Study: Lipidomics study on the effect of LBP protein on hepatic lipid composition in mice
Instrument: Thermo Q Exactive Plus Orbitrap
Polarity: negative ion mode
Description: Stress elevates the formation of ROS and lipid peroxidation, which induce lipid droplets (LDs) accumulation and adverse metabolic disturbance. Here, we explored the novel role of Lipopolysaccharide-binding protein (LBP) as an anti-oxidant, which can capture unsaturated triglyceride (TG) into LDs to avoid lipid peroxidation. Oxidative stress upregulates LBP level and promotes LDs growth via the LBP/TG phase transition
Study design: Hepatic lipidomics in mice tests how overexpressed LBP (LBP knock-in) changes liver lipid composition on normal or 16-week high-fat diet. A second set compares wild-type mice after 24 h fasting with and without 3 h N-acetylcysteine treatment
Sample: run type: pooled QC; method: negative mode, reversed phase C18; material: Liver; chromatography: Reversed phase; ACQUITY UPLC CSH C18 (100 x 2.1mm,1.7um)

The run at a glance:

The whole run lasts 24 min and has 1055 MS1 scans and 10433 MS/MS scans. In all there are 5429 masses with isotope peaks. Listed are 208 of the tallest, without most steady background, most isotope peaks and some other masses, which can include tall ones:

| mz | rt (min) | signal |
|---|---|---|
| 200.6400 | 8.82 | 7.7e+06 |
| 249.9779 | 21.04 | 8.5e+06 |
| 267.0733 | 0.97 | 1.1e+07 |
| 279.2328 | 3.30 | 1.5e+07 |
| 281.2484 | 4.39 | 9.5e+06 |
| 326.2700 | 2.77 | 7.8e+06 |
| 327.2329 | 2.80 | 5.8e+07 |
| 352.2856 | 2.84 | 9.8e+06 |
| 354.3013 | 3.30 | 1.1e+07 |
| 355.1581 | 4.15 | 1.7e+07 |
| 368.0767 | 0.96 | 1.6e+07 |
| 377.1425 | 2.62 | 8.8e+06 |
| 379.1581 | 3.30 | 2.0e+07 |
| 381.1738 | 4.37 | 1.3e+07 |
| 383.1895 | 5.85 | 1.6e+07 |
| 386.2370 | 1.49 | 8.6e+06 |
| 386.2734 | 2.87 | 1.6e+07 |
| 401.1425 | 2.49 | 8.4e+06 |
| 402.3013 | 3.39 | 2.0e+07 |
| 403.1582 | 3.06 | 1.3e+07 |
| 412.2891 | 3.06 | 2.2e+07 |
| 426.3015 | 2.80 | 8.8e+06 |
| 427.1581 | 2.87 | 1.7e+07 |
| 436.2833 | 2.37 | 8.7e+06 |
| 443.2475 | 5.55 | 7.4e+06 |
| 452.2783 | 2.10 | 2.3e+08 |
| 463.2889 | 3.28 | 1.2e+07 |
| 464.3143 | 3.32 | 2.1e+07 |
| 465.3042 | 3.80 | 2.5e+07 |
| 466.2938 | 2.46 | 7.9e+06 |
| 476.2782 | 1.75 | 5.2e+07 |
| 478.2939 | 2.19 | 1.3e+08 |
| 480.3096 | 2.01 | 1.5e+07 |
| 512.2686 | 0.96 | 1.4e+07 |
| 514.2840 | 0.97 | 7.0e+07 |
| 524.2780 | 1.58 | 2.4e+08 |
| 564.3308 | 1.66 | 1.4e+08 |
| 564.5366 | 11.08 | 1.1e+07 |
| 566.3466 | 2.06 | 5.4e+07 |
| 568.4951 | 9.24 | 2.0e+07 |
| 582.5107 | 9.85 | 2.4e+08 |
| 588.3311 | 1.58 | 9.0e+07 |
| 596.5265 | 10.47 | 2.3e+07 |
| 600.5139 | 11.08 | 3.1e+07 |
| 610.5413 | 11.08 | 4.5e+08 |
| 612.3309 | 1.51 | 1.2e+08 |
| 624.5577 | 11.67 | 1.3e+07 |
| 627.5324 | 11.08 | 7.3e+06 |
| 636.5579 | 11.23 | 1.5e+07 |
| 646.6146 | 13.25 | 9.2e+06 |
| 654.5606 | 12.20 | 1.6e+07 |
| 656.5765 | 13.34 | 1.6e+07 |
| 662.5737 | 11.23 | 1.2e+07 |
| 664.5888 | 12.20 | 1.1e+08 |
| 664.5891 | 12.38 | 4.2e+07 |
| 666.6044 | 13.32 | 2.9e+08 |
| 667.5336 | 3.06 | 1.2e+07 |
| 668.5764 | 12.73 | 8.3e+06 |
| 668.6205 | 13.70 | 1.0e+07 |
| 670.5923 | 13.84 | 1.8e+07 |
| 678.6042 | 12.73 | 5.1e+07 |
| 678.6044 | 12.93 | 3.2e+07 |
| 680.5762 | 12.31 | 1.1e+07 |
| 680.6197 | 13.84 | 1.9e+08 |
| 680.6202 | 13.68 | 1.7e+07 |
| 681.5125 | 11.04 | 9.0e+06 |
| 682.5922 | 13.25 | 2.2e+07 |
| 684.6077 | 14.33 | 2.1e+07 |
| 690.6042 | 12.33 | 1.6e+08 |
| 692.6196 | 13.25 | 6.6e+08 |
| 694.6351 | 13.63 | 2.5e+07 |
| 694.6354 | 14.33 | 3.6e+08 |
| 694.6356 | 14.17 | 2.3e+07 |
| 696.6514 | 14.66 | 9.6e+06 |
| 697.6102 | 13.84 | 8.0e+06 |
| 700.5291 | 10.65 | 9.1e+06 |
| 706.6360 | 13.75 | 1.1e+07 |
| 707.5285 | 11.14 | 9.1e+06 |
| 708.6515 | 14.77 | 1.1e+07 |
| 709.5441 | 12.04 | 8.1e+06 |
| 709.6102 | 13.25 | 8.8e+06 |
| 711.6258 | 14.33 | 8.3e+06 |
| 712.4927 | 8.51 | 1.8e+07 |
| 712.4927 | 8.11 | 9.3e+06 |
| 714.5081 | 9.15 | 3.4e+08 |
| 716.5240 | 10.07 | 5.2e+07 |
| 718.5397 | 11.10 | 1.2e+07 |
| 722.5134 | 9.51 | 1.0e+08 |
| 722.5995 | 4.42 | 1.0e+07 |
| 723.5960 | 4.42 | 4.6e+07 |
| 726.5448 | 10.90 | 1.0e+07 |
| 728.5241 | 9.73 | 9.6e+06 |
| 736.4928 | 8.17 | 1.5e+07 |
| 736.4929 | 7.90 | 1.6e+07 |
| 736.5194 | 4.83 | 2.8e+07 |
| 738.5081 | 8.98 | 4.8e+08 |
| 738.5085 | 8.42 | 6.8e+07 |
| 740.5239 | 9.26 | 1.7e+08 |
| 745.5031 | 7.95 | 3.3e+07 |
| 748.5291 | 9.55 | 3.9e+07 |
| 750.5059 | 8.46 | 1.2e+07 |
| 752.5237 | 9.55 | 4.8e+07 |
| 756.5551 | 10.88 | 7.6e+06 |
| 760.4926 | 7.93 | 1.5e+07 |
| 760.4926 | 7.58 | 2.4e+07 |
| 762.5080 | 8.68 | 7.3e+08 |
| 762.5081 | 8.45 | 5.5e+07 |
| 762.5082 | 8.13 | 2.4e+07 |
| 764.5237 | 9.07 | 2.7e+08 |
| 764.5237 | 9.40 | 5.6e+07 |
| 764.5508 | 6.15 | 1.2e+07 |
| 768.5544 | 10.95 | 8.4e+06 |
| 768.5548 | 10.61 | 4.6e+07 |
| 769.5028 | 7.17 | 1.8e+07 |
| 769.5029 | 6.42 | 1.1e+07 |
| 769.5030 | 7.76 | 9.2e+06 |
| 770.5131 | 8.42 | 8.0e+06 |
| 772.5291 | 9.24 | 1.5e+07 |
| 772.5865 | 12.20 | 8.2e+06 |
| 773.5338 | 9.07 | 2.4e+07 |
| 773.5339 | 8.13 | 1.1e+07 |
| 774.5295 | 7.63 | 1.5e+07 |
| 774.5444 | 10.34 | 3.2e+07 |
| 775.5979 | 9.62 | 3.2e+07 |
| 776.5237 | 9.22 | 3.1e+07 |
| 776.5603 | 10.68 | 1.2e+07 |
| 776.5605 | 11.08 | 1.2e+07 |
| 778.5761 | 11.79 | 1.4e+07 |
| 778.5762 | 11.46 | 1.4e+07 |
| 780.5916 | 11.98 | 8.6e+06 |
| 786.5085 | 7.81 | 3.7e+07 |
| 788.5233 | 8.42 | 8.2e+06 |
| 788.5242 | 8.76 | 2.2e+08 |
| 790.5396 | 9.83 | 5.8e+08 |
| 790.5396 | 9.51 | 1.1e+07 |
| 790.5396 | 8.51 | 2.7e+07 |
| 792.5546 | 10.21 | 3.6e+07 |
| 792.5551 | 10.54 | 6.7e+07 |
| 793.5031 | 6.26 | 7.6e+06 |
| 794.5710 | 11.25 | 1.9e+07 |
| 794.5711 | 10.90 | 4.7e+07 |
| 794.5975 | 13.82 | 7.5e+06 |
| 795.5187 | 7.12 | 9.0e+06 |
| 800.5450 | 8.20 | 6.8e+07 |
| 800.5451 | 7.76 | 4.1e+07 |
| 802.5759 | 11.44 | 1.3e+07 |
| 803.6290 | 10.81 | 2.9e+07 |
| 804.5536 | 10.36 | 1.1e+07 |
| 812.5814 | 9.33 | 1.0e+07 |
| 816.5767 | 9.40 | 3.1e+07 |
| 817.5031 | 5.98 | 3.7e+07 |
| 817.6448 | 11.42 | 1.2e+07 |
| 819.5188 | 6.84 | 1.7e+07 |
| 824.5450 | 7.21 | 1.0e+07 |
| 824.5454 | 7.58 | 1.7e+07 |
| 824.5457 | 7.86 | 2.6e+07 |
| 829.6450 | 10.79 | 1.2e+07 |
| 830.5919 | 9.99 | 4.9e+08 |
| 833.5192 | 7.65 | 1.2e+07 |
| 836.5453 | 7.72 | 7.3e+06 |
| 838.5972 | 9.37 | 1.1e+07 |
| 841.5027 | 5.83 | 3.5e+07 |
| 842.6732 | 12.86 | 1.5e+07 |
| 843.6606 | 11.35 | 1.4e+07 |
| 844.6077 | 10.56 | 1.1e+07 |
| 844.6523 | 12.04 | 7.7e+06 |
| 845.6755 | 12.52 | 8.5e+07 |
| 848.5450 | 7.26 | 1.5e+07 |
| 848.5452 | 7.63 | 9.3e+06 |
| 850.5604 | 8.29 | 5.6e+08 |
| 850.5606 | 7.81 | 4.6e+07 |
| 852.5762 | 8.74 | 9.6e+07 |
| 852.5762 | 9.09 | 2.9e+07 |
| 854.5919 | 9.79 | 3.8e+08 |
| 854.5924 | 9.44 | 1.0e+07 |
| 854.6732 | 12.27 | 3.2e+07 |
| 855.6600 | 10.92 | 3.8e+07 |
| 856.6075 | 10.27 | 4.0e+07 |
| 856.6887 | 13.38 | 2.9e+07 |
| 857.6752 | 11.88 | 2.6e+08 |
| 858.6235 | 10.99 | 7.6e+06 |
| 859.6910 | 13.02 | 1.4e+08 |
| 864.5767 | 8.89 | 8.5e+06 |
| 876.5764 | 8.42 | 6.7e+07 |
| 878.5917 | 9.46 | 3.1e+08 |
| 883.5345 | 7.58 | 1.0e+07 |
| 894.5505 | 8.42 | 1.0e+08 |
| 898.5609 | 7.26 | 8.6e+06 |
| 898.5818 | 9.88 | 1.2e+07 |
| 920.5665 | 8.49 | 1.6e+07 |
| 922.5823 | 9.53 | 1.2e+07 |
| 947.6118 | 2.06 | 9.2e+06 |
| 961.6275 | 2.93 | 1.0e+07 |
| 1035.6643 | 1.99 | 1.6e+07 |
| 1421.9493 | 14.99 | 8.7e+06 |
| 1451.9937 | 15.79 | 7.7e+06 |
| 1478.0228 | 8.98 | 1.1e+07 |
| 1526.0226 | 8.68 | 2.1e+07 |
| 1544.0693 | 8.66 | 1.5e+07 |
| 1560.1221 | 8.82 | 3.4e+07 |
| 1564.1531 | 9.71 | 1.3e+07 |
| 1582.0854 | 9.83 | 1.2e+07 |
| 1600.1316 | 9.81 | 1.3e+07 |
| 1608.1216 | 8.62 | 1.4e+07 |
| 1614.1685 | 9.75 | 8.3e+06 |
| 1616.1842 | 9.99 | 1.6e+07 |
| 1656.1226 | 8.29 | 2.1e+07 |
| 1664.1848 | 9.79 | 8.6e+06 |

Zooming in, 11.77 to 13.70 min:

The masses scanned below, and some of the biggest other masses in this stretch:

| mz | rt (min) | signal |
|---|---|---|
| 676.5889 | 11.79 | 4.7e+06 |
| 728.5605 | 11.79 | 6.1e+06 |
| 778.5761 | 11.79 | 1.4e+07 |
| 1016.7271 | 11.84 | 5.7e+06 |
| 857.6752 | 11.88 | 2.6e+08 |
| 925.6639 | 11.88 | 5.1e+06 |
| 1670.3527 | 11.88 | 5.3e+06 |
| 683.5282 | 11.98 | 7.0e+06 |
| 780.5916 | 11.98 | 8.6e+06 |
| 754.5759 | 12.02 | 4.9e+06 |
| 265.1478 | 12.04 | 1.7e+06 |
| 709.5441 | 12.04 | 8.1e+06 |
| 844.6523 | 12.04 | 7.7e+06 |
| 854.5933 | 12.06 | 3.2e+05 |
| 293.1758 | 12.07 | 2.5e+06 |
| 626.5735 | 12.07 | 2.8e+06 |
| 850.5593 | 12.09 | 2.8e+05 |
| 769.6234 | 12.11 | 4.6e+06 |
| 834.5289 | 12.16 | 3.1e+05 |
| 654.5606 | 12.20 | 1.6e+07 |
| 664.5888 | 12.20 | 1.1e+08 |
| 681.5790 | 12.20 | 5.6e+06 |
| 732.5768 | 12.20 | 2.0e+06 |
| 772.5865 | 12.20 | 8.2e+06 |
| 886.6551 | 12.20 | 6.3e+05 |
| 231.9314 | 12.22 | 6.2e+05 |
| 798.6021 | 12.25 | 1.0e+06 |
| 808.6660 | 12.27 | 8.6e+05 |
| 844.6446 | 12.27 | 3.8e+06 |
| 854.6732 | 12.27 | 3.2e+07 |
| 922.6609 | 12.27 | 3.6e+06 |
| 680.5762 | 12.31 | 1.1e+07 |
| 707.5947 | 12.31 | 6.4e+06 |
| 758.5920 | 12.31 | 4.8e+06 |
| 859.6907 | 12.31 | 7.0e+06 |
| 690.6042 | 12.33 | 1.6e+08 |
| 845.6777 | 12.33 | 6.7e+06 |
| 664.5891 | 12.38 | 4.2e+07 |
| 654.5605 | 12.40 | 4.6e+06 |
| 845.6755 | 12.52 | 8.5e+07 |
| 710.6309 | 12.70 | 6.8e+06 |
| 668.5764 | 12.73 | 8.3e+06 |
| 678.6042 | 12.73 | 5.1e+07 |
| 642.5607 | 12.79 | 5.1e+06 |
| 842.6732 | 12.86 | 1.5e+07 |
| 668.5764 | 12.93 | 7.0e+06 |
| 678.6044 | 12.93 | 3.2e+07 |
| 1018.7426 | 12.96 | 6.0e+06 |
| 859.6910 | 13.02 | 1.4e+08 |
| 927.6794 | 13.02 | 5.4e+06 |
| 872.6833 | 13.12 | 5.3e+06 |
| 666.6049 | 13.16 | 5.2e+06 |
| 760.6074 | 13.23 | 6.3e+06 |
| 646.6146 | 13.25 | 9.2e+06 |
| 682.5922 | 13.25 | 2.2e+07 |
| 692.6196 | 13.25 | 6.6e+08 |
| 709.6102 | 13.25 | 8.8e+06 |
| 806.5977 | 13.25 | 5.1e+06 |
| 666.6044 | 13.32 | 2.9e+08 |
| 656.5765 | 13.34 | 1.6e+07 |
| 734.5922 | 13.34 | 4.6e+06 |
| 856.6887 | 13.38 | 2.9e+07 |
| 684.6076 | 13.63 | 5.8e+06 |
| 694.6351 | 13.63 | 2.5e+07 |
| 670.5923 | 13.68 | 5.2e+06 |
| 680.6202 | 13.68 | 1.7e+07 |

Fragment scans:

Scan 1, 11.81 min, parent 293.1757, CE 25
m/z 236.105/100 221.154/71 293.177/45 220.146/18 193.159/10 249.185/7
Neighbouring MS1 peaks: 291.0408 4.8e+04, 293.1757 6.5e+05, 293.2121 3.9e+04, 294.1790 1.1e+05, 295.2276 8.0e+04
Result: Composition C17H25O4-; not identified further.
Peak assignments: 293.177 C17H25O4- (precursor) | 249.185 C16H25O2- loss of CO2 | 236.105 C13H16O4-• | 221.154 C14H21O2- loss of C3H4O2 | 220.146 C14H20O2-• | 193.159 C13H21O-

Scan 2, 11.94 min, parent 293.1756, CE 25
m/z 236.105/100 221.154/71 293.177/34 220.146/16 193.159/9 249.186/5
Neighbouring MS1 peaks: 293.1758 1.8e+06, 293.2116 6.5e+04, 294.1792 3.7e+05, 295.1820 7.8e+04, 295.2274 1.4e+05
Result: C17H25O4-; most likely C17H26O4 as [M-H]-. No structure assigned.
Peak assignments: 293.177 C17H25O4- (precursor) | 249.186 C16H25O2- loss of CO2 | 236.105 C13H16O4-• | 221.154 C14H21O2- loss of C3H4O2 | 220.146 C14H20O2-• | 193.159 C13H21O-
Ranked candidates for C17H26O4 [M-H]-: CC(C)(C)C1=CC(O)(CCC(=O)O)C=C(C(C)(C)C)C1=O (37%) | CCOC(=O)C1=CC(O)(C(C)(C)C)C(=O)C(C(C)(C)C)=C1 (4%) | (3,5-ditert-butyl-4-hydroxyphenyl) 3-hydroxypropanoate, CC(C)(C)c1cc(OC(=O)CCO)cc(C(C)(C)C)c1O (4%) | not listed (55%)

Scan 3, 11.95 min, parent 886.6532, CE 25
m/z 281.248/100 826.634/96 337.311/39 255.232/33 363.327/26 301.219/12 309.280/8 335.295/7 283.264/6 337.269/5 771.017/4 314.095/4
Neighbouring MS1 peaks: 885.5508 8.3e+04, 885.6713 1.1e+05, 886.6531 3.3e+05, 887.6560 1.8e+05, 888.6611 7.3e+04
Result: PC 40:2, C48H92NO8P, [M+HCOO]-; phosphatidylcholine by its class-specific fragments.
Peak assignments: 826.634 C47H89NO8P- loss of C2H4O2 | 363.327 C24H43O2- | 337.311 C22H41O2- | 335.295 C22H39O2- | 314.095 C17H17NO3P- | 309.280 C20H37O2- | 283.264 C18H35O2- | 281.248 C18H33O2- | 255.232 C16H31O2-

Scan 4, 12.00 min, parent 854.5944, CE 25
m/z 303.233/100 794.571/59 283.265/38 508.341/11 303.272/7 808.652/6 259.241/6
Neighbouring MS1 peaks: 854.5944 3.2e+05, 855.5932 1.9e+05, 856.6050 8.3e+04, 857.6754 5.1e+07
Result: [M+HCOO]- of PC 18:0_20:4, C46H84NO8P (rule-based lipid annotation).
Peak assignments: 794.571 C45H81NO8P- loss of C2H4O2 | 508.341 C25H51NO7P- | 303.233 C20H31O2- | 283.265 C18H35O2-

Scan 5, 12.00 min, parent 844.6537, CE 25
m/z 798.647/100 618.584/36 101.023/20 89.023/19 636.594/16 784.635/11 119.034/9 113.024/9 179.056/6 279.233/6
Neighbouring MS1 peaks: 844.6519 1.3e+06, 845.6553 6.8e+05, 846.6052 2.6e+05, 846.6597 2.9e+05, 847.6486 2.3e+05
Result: Composition C47H90NO11-; not identified further.
Peak assignments: 798.647 C46H88NO9- loss of CH2O2 | 636.594 C40H78NO4- | 618.584 C40H76NO3- | 279.233 C18H31O2- | 179.056 C6H11O6- | 119.034 C4H7O4- | 113.024 C5H5O3- | 101.023 C4H5O3-

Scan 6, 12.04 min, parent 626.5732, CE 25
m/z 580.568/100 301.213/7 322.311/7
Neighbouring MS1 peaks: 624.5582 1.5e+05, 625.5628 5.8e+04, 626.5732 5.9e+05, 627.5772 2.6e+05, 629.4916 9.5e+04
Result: Composition C38H76NO5-; not identified further.
Peak assignments: 580.568 C37H74NO3- loss of CH2O2 | 322.311 C21H40NO-

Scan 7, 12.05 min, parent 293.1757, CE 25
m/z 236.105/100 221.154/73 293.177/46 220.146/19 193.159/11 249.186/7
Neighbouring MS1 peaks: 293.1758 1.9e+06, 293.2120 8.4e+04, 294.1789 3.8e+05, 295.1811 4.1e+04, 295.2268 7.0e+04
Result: Composition C17H25O4-; not identified further.
Peak assignments: 293.177 C17H25O4- (precursor) | 249.186 C16H25O2- loss of CO2 | 236.105 C13H16O4-• | 221.154 C14H21O2- loss of C3H4O2 | 220.146 C14H20O2-• | 193.159 C13H21O-

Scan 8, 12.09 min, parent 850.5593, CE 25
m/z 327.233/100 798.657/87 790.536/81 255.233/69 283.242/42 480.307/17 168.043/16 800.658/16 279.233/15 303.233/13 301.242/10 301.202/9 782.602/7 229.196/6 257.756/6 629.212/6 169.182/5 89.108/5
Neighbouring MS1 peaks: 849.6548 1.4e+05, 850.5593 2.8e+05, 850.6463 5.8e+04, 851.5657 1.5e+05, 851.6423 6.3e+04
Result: Lipid: PC 16:0_22:6 (C46H80NO8P, [M+HCOO]-).
Peak assignments: 790.536 C45H77NO8P- loss of C2H4O2 | 480.307 C27H44O7-• | 327.233 C22H31O2- | 303.233 C20H31O2- | 301.202 C16H29O5- | 283.242 C21H31- | 279.233 C18H31O2- | 255.233 C16H31O2- | 229.196 C17H25- | 168.043 C4H11NO4P-

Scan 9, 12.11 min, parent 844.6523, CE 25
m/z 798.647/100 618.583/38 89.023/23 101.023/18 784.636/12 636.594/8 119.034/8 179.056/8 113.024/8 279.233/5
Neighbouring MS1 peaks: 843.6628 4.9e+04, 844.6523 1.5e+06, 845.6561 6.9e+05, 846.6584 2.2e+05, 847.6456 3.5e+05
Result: Composition C47H90NO11-; not identified further.
Peak assignments: 798.647 C46H88NO9- loss of CH2O2 | 636.594 C40H78NO4- | 618.583 C40H76NO3- | 279.233 C18H31O2- | 179.056 C6H11O6- | 119.034 C4H7O4- | 113.024 C5H5O3-

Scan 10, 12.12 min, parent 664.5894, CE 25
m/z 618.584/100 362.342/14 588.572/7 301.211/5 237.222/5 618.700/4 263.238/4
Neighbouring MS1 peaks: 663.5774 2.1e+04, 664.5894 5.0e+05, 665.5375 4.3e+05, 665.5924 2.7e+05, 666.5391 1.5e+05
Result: Composition C41H78NO5-; not identified further. Likely class: Sphingolipids.
Peak assignments: 618.584 C40H76NO3- loss of CH2O2 | 588.572 C39H74NO2- loss of C2H4O3 | 362.342 C24H44NO- | 263.238 C18H31O- | 237.222 C16H29O-

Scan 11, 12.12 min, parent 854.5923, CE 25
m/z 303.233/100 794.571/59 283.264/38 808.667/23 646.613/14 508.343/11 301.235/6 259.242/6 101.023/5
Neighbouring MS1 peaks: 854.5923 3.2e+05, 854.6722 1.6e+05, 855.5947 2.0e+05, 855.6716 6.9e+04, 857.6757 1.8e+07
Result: Level 3: PC 18:0_20:4 | C46H84NO8P | [M+HCOO]-.
Peak assignments: 794.571 C45H81NO8P- loss of C2H4O2 | 646.613 C42H80NO3- | 303.233 C20H31O2- | 283.264 C18H35O2- | 259.242 C19H31-

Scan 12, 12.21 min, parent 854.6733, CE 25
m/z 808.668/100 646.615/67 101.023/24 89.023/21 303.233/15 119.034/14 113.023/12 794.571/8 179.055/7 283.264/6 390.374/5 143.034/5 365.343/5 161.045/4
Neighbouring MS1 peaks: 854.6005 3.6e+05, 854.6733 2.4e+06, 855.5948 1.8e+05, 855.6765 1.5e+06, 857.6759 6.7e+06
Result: Composition C49H92NO10-; not identified further.
Peak assignments: 808.668 C48H90NO8- loss of CH2O2 | 646.615 C42H80NO3- | 390.374 C26H48NO- | 365.343 C24H45O2- | 303.233 C20H31O2- | 283.264 C18H35O2- | 179.055 C6H11O6- | 161.045 C6H9O5- | 143.034 C6H7O4- | 119.034 C4H7O4- | 113.023 C5H5O3- | 101.023 C4H5O3-

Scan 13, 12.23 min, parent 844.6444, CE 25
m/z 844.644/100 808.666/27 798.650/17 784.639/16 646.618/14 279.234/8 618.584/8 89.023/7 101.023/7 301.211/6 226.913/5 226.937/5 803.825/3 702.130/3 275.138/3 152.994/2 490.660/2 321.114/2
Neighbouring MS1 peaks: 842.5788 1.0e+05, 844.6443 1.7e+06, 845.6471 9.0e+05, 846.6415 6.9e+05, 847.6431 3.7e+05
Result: Comes out with scan 12, and together they fit one molecule, C48H91NO8, as [M+HCOO]- there and [M+Cl]- here. Tentatively the lipid HexCer 42:2;O2 (C48H91NO8, [M+Cl]-).

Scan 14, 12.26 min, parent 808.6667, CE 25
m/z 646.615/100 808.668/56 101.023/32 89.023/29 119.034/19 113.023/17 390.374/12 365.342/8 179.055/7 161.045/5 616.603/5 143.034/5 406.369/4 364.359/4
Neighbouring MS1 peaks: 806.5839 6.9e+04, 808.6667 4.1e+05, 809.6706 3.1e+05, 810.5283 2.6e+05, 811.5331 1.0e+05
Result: Comes out with scan 13, and together they fit one molecule, C48H91NO8, as [M+Cl]- there and [M-H]- here. [M-H]- of HexCer 42:2;O2, C48H91NO8.
Peak assignments: 808.668 C48H90NO8- (precursor) | 646.615 C42H80NO3- | 616.603 C41H78NO2- | 406.369 C26H48NO2- | 390.374 C26H48NO- | 365.342 C24H45O2- | 364.359 C24H46NO- | 179.055 C6H11O6- | 161.045 C6H9O5- | 143.034 C6H7O4- | 119.034 C4H7O4- | 113.023 C5H5O3-

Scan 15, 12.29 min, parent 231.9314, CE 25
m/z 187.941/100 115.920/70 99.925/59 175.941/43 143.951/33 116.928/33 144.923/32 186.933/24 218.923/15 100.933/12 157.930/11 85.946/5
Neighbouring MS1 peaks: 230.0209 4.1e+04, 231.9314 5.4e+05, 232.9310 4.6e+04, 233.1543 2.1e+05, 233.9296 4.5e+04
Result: Reads as inorganic or metal-containing ion.

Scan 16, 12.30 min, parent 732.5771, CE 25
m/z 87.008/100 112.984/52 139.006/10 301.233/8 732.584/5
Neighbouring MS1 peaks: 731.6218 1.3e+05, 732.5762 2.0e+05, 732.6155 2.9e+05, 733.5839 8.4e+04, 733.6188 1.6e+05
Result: Elutes with scan 10, and together they fit one molecule, C40H77NO3, as [M+HCOO]- there and [M+HCOO+HCOONa]- here. The ion is then C42H79NNaO7-.

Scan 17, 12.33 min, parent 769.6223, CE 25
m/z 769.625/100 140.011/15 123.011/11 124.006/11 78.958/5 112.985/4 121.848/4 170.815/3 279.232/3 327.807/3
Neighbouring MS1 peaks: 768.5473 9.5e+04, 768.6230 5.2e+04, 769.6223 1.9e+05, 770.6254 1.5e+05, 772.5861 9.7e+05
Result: Ion formula probably C44H86N2O6P-. This scan alone may not settle the call.

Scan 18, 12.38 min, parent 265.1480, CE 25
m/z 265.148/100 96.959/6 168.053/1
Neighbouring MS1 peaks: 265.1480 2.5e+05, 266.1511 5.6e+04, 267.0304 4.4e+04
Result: Composition C12H25O4S-; not identified further. This scan alone may not settle the call.

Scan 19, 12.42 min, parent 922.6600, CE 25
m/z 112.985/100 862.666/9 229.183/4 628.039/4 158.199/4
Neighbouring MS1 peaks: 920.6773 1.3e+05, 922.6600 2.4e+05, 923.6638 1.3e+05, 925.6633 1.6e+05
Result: Appears at about the same time as scan 14, and the two masses fit one molecule, C48H91NO8, as [M-H]- there and [M+CF3COO]- here. Probably HexCer 42:2;O2, C48H91NO8, as [M+CF3COO]-. This ion alone may not settle the call.
Peak assignments: 112.985 C2F3O2-

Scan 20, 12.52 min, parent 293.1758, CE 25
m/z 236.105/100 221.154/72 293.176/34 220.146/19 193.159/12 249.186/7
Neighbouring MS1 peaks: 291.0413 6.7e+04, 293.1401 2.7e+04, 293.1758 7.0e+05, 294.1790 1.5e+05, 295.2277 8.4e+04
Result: Composition C17H25O4-; not identified further.
Peak assignments: 293.176 C17H25O4- (precursor) | 249.186 C16H25O2- loss of CO2 | 236.105 C13H16O4-• | 221.154 C14H21O2- loss of C3H4O2 | 220.146 C14H20O2-• | 193.159 C13H21O-

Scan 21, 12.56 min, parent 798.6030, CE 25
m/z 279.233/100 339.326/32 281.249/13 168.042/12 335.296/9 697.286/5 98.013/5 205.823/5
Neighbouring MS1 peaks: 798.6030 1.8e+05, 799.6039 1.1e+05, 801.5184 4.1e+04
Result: C45H85NO8P-; most likely C45H86NO8P as [M-H]-. No structure assigned.
Peak assignments: 339.326 C22H43O2- | 335.296 C22H39O2- | 281.249 C18H33O2- | 279.233 C18H31O2- | 168.042 C4H11NO4P-

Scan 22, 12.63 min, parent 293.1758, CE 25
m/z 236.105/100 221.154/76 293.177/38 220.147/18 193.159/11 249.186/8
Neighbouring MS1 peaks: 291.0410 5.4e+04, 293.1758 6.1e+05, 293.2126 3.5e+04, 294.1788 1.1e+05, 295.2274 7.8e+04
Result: Composition C17H25O4-; not identified further.
Peak assignments: 293.177 C17H25O4- (precursor) | 249.186 C16H25O2- loss of CO2 | 236.105 C13H16O4-• | 221.154 C14H21O2- loss of C3H4O2 | 220.147 C14H20O2-• | 193.159 C13H21O-

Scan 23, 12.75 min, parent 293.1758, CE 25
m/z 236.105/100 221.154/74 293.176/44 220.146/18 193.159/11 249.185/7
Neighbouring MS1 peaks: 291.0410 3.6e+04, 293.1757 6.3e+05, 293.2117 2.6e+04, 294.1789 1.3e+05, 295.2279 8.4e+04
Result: Composition C17H25O4-; not identified further.
Peak assignments: 293.176 C17H25O4- (precursor) | 249.185 C16H25O2- loss of CO2 | 236.105 C13H16O4-• | 221.154 C14H21O2- loss of C3H4O2 | 220.146 C14H20O2-• | 193.159 C13H21O-

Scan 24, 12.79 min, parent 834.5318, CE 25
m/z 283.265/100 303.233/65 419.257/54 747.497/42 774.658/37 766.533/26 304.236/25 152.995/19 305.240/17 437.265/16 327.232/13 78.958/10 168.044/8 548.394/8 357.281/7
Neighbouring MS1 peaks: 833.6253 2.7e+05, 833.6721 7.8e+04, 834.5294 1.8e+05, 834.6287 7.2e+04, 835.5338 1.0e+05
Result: The fragments point to phosphatidylserine: PS 18:0_22:6, C46H78NO10P, [M-H]-.
Peak assignments: 747.497 C43H72O8P- loss of C3H5NO2 | 548.394 C32H54NO6- | 419.257 C21H40O6P- | 327.232 C22H31O2- | 303.233 C20H31O2- | 283.265 C18H35O2- | 168.044 C4H11NO4P-

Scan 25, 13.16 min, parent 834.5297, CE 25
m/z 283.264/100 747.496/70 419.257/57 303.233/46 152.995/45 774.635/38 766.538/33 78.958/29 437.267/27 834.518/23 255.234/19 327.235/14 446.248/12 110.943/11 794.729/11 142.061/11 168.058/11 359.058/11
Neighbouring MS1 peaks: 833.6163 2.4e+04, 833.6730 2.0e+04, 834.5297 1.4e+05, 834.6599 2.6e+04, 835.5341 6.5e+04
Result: Composition C46H77NO10P-; not identified further.
Peak assignments: 747.496 C43H72O8P- loss of C3H5NO2 | 446.248 C32H32NO- | 437.267 C21H42O7P- | 419.257 C21H40O6P- | 303.233 C20H31O2- | 283.264 C18H35O2- | 152.995 C3H6O5P- | 78.958 O3P-

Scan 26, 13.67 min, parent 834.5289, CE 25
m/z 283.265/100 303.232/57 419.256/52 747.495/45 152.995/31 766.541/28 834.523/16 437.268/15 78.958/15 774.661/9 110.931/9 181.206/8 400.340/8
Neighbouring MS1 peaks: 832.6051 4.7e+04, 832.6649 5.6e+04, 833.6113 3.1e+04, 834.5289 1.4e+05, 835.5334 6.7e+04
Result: Composition C46H77NO10P-; not identified further.
Peak assignments: 834.523 C46H77NO10P- (precursor) | 747.495 C43H72O8P- loss of C3H5NO2 | 437.268 C21H42O7P- | 419.256 C21H40O6P- | 303.232 C20H31O2- | 152.995 C3H6O5P-

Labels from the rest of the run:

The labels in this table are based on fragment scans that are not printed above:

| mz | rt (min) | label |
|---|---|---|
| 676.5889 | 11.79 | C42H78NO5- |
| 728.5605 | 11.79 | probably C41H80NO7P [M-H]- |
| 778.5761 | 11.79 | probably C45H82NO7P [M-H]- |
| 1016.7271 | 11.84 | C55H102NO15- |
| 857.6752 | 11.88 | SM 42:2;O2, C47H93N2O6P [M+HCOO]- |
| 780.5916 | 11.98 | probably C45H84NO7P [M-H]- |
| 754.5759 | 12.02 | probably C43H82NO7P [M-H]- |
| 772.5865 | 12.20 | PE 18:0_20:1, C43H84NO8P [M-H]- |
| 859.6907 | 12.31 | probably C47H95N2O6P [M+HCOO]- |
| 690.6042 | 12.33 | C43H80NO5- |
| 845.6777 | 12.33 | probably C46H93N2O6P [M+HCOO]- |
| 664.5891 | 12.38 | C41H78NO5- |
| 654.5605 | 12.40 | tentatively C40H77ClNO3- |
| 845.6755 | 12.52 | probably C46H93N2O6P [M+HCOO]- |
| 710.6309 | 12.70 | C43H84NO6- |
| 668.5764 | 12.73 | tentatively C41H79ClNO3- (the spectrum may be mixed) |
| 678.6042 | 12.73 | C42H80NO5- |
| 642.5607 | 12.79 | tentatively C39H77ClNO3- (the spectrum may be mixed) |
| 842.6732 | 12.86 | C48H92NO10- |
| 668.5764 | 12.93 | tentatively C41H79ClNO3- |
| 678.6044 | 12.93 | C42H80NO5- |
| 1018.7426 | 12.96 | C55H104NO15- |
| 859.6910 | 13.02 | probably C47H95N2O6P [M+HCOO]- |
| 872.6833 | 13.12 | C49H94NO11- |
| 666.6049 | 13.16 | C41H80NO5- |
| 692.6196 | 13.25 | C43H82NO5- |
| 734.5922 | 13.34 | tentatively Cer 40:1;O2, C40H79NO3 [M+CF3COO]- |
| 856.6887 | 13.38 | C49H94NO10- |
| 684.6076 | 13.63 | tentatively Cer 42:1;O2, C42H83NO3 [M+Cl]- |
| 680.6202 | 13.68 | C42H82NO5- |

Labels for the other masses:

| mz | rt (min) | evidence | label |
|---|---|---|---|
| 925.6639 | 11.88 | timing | probably [M+HCOO+HCOONa]- of the molecule that gives 857.6752 (SM 42:2;O2) |
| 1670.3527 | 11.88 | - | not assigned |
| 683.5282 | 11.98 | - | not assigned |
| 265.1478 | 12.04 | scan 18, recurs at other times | probably C12H25O4S- (perhaps background, or a peak's tail) |
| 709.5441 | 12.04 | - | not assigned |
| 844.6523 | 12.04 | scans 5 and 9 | C47H90NO11- |
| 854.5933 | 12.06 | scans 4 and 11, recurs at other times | PC 18:0_20:4, C46H84NO8P [M+HCOO]- (perhaps background, or a peak's tail) |
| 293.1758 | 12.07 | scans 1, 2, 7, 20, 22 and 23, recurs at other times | probably C17H26O4 [M-H]- (perhaps background, or a peak's tail) |
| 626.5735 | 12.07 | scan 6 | C38H76NO5- |
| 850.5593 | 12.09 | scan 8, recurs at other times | PC 16:0_22:6, C46H80NO8P [M+HCOO]- (perhaps background, or a peak's tail) |
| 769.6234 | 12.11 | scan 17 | tentatively C44H86N2O6P- |
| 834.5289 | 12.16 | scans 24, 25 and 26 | PS 18:0_22:6, C46H78NO10P [M-H]- |
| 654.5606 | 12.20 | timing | probably [M+Cl]- of the molecule that gives 664.5888 (C40H77NO3) |
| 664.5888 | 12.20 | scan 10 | C41H78NO5-, which with 654.5606, 681.5790 and 732.5768 fits [M+HCOO]- of C40H77NO3 |
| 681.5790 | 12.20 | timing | probably [M+NO3]- of the molecule that gives 664.5888 (C40H77NO3) |
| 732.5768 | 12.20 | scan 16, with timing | probably [M+HCOO+HCOONa]- of the molecule that gives 664.5888 (C40H77NO3) |
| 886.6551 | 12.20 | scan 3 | PC 40:2, C48H92NO8P [M+HCOO]- |
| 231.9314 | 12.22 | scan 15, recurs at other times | probably an inorganic or metal-containing ion (perhaps background, or a peak's tail) |
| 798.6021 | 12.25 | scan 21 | probably C45H86NO8P [M-H]- |
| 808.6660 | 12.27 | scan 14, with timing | probably [M-H]- of the molecule that gives 922.6609 (likely HexCer 42:2;O2) |
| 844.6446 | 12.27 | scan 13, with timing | probably [M+Cl]- of the molecule that gives 922.6609 (likely HexCer 42:2;O2) |
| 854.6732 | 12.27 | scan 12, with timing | probably [M+HCOO]- of the molecule that gives 922.6609 (likely HexCer 42:2;O2) |
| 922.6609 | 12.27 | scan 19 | likely HexCer 42:2;O2, C48H91NO8 [M+CF3COO]- |
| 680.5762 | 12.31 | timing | probably [M+Cl]- of the molecule that gives 690.6042 (C42H79NO3) |
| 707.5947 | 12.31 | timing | probably [M+NO3]- of the molecule that gives 690.6042 (C42H79NO3) |
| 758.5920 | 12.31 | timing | probably [M+HCOO+HCOONa]- of the molecule that gives 690.6042 (C42H79NO3) |
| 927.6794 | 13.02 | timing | probably [M+HCOO+HCOONa]- of the molecule that gives 859.6910 (C47H95N2O6P) |
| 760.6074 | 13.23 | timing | probably [M+HCOO+HCOONa]- of the molecule that gives 692.6196 (C42H81NO3) |
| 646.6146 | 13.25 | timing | probably [M-H]- of the molecule that gives 692.6196 (C42H81NO3) |
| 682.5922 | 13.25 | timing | probably [M+Cl]- of the molecule that gives 692.6196 (C42H81NO3) |
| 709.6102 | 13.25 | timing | probably [M+NO3]- of the molecule that gives 692.6196 (C42H81NO3) |
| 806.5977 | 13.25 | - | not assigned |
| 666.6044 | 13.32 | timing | probably [M+HCOO]- of the molecule that gives 734.5922 (tentatively Cer 40:1;O2) |
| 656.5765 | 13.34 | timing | probably [M+Cl]- of the molecule that gives 734.5922 (tentatively Cer 40:1;O2) |
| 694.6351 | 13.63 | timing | probably [M+HCOO]- of the molecule that gives 684.6076 (tentatively Cer 42:1;O2) |
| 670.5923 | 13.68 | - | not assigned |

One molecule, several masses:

- At 11.88 min, 2 masses probably come from one molecule, SM 42:2;O2 (C47H93N2O6P): 857.6752 [M+HCOO]- and 925.6639 [M+HCOO+HCOONa]-.
- At 12.20 min, 4 masses probably come from one molecule, C40H77NO3: 664.5888 [M+HCOO]-, 654.5606 [M+Cl]-, 681.5790 [M+NO3]- and 732.5768 [M+HCOO+HCOONa]-.
- At 12.27 min, 4 masses probably come from one molecule, likely HexCer 42:2;O2 (C48H91NO8): 922.6609 [M+CF3COO]-, 808.6660 [M-H]-, 854.6732 [M+HCOO]- and 844.6446 [M+Cl]-.
- At 12.33 min, 4 masses probably come from one molecule, C42H79NO3: 690.6042 [M+HCOO]-, 680.5762 [M+Cl]-, 707.5947 [M+NO3]- and 758.5920 [M+HCOO+HCOONa]-.
- At 13.02 min, 2 masses probably come from one molecule, C47H95N2O6P: 859.6910 [M+HCOO]- and 927.6794 [M+HCOO+HCOONa]-.
- At 13.25 min, 5 masses probably come from one molecule, C42H81NO3: 692.6196 [M+HCOO]-, 646.6146 [M-H]-, 682.5922 [M+Cl]-, 709.6102 [M+NO3]- and 760.6074 [M+HCOO+HCOONa]-.
- At 13.34 min, 3 masses probably come from one molecule, tentatively Cer 40:1;O2 (C40H79NO3): 734.5922 [M+CF3COO]-, 666.6044 [M+HCOO]- and 656.5765 [M+Cl]-.
- At 13.63 min, 2 masses probably come from one molecule, tentatively Cer 42:1;O2 (C42H83NO3): 684.6076 [M+Cl]- and 694.6351 [M+HCOO]-.